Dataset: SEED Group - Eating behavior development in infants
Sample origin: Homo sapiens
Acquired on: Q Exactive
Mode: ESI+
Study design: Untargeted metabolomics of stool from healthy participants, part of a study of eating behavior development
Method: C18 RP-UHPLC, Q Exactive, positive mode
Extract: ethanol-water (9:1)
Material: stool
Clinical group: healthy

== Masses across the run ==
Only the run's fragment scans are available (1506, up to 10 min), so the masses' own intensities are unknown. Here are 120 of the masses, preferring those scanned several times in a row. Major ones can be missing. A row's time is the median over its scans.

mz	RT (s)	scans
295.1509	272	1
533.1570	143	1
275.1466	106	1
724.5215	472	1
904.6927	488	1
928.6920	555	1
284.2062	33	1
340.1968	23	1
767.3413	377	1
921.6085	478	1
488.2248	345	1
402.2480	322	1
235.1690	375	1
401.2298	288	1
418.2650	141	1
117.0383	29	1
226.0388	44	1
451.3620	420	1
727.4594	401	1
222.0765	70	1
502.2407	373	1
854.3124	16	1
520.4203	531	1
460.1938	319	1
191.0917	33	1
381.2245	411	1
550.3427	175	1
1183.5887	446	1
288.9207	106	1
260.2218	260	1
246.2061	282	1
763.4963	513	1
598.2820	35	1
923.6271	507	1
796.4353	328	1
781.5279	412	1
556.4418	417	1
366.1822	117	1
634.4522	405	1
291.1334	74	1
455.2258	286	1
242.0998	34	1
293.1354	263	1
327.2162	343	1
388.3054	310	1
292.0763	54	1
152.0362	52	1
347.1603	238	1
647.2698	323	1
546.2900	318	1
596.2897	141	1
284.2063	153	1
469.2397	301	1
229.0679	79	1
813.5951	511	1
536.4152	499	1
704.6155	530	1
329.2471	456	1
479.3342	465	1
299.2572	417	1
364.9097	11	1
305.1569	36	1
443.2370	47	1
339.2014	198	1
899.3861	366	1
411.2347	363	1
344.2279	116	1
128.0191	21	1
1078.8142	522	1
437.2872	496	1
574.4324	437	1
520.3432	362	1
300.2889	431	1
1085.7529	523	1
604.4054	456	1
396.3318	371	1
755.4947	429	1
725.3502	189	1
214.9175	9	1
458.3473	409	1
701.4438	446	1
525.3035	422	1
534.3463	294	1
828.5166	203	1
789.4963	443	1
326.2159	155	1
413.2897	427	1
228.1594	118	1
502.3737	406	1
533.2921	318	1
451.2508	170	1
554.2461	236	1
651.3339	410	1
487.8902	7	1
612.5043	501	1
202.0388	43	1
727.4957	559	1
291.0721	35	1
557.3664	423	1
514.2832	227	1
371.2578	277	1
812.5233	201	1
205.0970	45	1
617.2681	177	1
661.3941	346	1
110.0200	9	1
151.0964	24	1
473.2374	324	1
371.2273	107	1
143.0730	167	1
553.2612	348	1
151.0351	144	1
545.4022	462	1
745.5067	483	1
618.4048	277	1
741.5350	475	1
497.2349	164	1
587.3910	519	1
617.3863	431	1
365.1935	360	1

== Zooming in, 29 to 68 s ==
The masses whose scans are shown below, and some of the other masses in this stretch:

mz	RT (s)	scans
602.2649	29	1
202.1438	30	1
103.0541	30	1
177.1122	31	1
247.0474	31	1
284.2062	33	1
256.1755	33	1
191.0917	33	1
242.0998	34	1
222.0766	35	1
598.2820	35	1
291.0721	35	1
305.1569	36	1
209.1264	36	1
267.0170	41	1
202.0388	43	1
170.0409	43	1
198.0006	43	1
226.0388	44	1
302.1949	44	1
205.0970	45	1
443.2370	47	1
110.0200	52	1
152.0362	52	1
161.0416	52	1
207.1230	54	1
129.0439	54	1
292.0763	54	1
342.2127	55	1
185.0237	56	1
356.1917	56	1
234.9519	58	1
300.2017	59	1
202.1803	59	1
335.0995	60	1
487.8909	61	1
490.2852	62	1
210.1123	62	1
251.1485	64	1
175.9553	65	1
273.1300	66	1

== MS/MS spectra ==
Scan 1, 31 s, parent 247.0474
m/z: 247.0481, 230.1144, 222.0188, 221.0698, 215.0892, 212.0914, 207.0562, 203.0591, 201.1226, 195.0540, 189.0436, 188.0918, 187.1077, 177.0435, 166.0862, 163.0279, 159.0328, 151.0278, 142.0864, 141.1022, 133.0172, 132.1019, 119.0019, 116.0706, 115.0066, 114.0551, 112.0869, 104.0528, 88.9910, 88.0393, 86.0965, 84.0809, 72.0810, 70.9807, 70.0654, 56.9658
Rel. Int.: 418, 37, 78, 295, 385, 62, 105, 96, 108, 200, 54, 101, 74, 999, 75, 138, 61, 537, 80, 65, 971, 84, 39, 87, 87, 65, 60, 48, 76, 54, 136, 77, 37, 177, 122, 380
Reads as calcium adduct ion (CaC7H12N4O2Na+). Estimated probability 0.55.

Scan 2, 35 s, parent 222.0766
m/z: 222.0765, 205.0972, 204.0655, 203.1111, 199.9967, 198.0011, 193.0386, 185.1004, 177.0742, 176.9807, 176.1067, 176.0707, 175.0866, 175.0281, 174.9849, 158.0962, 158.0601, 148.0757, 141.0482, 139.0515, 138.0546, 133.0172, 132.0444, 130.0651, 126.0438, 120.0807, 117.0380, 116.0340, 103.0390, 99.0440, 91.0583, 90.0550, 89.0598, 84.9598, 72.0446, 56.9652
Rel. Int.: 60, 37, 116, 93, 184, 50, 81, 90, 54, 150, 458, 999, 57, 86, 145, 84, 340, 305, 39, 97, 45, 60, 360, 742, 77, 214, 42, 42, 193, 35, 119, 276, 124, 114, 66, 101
Likely formula C11H11NO4 ([M+H]+, ion C11H12NO4+). Estimated probability 0.77.
Structure candidates for C11H11NO4 [M+H]+, most likely first:
- 0.15 2-(oxaldehydoylamino)-3-phenylpropanoic acid, O=CC(=O)NC(Cc1ccccc1)C(=O)O
- 0.85 something else
Annotated peaks:
- 72.0446: C3H6NO+
- 90.0550: C3H8NO2+
- 103.0390: C4H7O3+
- 116.0340: C4H6NO3+
- 120.0807: C8H10N+
- 130.0651: C9H8N+ (loss of C2H4O4)
- 132.0444: C8H6NO+ (loss of C3H6O3)
- 138.0546: C7H8NO2+ (loss of C4H4O2)
- 148.0757: C9H10NO+ (loss of C2H2O3)
- 158.0601: C10H8NO+ (loss of CH2O2 + H2O)
- 176.0707: C10H10NO2+ (loss of CH2O2)
- 204.0655: C11H10NO3+ (loss of H2O)
- 222.0765: precursor

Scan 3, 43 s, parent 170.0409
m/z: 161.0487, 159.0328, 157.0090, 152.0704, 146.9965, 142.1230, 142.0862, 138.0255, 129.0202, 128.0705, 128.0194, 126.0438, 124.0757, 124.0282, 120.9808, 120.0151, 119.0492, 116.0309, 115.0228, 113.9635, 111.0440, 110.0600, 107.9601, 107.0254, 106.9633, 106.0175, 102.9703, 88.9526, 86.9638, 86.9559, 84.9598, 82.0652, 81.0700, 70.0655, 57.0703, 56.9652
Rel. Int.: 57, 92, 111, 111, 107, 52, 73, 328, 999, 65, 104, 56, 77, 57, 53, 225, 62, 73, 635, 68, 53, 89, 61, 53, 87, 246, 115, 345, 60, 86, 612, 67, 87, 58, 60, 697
Fragments with one fitting formula: 111.0440 C6H7O2+, 70.0655 C4H8N+. Formula: undetermined. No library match.

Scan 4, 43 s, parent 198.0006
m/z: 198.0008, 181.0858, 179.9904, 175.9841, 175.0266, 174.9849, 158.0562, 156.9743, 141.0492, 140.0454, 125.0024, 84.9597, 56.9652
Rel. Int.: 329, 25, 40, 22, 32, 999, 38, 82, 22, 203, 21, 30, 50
Reads as inorganic or metal-containing ion. This scan alone may not settle the call. Estimated probability 0.78.

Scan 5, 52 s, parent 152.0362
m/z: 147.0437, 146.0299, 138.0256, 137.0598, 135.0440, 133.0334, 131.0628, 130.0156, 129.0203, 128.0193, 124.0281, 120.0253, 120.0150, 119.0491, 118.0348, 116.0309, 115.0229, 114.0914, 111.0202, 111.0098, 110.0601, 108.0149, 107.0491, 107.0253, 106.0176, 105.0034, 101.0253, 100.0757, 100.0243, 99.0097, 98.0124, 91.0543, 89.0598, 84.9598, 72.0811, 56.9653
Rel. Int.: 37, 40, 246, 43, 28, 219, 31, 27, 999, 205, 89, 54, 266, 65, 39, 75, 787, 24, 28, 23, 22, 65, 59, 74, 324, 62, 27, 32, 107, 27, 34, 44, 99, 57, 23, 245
Fragments with one fitting formula: 89.0598 C4H9O2+. Formula: undetermined. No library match.

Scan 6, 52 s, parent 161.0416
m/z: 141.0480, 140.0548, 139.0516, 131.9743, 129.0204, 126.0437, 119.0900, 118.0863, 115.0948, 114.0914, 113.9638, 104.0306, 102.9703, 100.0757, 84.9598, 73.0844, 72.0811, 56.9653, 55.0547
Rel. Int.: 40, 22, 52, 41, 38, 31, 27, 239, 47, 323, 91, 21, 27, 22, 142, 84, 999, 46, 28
Formula: undetermined. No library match.

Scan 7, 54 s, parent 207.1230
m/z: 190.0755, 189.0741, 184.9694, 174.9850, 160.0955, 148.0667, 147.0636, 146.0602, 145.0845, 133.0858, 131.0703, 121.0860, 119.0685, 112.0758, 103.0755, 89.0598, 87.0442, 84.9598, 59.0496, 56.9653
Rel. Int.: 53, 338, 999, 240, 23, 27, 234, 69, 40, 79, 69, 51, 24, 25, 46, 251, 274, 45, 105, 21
Ion formula probably C9H19O5+. This scan alone may not settle the call. Some main peaks are unassigned, so the spectrum may be mixed.

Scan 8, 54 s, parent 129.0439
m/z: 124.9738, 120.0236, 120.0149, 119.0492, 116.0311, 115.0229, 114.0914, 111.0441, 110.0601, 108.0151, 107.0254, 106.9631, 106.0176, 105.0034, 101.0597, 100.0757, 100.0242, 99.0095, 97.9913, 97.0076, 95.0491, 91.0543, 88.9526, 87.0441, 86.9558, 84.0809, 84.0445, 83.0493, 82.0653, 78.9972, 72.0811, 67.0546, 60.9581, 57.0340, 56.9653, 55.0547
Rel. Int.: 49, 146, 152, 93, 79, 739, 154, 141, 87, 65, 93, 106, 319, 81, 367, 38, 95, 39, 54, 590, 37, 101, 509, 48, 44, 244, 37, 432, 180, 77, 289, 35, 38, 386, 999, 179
Fragments with one fitting formula: 83.0493 C5H7O+, 57.0340 C3H5O+, 55.0547 C4H7+. Formula: undetermined. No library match.

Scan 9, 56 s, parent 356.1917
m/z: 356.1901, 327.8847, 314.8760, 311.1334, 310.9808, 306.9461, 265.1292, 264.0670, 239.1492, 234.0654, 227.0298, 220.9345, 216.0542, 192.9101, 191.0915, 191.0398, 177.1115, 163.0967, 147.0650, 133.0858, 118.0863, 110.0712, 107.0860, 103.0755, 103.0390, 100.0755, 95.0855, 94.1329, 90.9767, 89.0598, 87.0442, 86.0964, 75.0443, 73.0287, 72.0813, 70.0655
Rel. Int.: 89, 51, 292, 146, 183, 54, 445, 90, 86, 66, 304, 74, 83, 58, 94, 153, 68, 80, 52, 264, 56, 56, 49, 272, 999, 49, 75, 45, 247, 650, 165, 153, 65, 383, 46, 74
Ion formula probably C14H30NO9+. Estimated probability 0.66.
Structure candidates for C14H26O9 [M+NH4]+, most likely first:
- 0.41 CCOC(=O)COCCOCCOCCOCCOCC(=O)O
- 0.59 something else
Annotated peaks:
- 73.0287: C3H5O2+
- 75.0443: C3H7O2+
- 87.0442: C4H7O2+
- 89.0598: C4H9O2+
- 95.0855: C7H11+
- 103.0390: C4H7O3+
- 103.0755: C5H11O2+
- 107.0860: C8H11+
- 147.0650: C6H11O4+
- 163.0967: C7H15O4+
- 177.1115: C8H17O4+
- 191.0915: C8H15O5+
- 239.1492: C10H23O6+
- 265.1292: C11H21O7+ (loss of C3H9NO2)
- 311.1334: C12H23O9+ (loss of C2H7N)
- 356.1901: precursor

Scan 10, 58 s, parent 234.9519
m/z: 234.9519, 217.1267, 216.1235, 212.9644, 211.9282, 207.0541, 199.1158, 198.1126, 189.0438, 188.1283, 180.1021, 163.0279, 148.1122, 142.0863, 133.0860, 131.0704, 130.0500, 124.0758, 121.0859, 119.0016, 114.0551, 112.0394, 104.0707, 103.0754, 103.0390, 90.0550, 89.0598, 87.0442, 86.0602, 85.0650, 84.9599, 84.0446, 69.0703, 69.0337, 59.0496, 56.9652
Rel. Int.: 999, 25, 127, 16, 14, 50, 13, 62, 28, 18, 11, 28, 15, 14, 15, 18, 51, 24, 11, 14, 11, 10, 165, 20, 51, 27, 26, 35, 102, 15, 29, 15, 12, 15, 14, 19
Formula: undetermined. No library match.

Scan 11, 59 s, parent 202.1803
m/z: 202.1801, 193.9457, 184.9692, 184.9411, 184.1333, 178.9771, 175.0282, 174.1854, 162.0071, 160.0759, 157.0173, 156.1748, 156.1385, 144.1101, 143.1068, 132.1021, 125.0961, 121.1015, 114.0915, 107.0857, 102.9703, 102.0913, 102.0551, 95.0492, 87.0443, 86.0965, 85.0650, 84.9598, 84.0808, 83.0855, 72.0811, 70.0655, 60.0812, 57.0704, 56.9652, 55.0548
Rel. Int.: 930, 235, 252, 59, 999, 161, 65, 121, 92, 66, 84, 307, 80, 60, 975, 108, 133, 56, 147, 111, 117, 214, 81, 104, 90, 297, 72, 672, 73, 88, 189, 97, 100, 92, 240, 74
Ion formula probably C11H24NO2+. Estimated probability 0.63.
Annotated peaks:
- 55.0548: C4H7+
- 57.0704: C4H9+
- 60.0812: C3H10N+
- 70.0655: C4H8N+
- 72.0811: C4H10N+
- 83.0855: C6H11+
- 84.0808: C5H10N+
- 85.0650: C5H9O+
- 86.0965: C5H12N+
- 87.0443: C4H7O2+
- 95.0492: C6H7O+
- 102.0551: C4H8NO2+
- 102.0913: C5H12NO+
- 107.0857: C8H11+
- 114.0915: C6H12NO+ (loss of C5H12O)
- 125.0961: C8H13O+
- 132.1021: C6H14NO2+ (loss of C5H10)
- 143.1068: C8H15O2+ (loss of C3H9N)
- 156.1385: C9H18NO+ (loss of C2H6O)
- 156.1748: C10H22N+ (loss of CH2O2)
- 174.1854: C10H24NO+ (loss of CO)
- 202.1801: precursor

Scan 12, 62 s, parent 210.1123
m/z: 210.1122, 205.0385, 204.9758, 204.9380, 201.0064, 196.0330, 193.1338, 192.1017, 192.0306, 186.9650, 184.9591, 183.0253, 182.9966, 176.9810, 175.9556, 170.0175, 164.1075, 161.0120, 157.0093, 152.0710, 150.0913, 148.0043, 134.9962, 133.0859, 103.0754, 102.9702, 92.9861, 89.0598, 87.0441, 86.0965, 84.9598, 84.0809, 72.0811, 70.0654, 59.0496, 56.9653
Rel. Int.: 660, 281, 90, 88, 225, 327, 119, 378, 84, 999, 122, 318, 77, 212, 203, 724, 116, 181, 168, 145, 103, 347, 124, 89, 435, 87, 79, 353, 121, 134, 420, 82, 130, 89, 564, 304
Likely formula C11H15NO3 ([M+H]+, ion C11H16NO3+). Some main peaks are unassigned, so the spectrum may be mixed.

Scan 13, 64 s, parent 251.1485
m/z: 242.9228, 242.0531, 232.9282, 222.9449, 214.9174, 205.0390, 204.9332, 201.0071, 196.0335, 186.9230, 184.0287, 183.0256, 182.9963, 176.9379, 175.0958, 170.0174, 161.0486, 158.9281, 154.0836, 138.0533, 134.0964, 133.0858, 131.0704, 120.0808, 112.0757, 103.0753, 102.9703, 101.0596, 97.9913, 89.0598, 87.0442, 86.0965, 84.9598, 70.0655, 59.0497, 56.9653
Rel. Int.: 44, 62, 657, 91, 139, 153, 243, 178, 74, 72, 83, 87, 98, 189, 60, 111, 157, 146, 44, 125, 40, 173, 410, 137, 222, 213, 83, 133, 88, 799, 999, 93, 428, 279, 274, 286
Fragments with one fitting formula: 131.0704 C6H11O3+, 120.0808 C8H10N+, 112.0757 C6H10NO+, 103.0753 C5H11O2+, 101.0596 C5H9O2+, 89.0598 C4H9O2+, 87.0442 C4H7O2+, 86.0965 C5H12N+, 70.0655 C4H8N+, 59.0497 C3H7O+. Often a marker: 89.0598 (polyethylene glycol unit), 70.0655 (proline immonium); isomers are possible. Formula: undetermined. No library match.

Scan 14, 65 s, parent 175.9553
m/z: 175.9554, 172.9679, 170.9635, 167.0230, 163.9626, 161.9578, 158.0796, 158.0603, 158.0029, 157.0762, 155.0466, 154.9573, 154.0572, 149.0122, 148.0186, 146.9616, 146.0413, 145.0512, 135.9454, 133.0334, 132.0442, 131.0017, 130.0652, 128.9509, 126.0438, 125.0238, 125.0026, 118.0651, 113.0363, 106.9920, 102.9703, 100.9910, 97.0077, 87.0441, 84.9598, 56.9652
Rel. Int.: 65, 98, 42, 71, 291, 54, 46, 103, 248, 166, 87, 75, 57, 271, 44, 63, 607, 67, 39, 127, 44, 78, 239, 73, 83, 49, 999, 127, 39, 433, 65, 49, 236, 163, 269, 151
Formula: undetermined. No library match.

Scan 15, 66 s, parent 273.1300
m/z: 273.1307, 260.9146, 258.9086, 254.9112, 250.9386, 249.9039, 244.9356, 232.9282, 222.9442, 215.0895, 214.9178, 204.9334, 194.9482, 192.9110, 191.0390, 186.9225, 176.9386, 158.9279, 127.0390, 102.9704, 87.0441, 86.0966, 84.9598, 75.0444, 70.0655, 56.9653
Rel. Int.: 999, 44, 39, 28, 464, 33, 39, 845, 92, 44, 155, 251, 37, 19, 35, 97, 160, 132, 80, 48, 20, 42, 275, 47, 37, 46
Reads as inorganic or metal-containing ion. Estimated probability 0.80.

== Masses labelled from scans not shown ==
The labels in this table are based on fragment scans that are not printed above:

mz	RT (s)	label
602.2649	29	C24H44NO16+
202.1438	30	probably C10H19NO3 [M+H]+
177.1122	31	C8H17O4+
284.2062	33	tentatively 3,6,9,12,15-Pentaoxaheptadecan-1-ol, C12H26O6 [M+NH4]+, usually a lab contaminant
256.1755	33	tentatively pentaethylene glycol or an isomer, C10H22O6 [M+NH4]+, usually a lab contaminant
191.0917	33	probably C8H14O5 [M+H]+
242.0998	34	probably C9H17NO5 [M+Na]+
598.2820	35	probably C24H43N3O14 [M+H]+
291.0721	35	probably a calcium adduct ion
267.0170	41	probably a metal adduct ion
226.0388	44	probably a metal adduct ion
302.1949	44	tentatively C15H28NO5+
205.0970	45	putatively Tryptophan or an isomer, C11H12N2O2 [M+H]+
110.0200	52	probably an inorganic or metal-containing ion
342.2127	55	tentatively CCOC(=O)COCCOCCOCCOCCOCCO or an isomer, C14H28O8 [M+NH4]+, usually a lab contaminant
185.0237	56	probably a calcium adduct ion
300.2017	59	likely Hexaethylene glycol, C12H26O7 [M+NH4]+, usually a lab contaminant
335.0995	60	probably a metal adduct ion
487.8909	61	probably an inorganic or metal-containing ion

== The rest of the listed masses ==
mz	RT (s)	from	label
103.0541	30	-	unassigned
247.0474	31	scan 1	probably a calcium adduct ion
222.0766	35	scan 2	probably C11H11NO4 [M+H]+
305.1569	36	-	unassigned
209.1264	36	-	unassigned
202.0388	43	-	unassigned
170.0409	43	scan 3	unassigned
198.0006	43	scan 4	probably an inorganic or metal-containing ion
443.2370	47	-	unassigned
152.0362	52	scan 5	unassigned
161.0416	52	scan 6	unassigned
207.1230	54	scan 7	tentatively C9H19O5+ (the spectrum may be mixed)
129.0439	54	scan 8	unassigned
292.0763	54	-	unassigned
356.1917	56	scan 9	tentatively C14H30NO9+
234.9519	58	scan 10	unassigned
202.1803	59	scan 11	tentatively C11H24NO2+
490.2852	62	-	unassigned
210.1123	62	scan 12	probably C11H15NO3 [M+H]+ (the spectrum may be mixed)
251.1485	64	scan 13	unassigned
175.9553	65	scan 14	unassigned
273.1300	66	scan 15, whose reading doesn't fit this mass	unassigned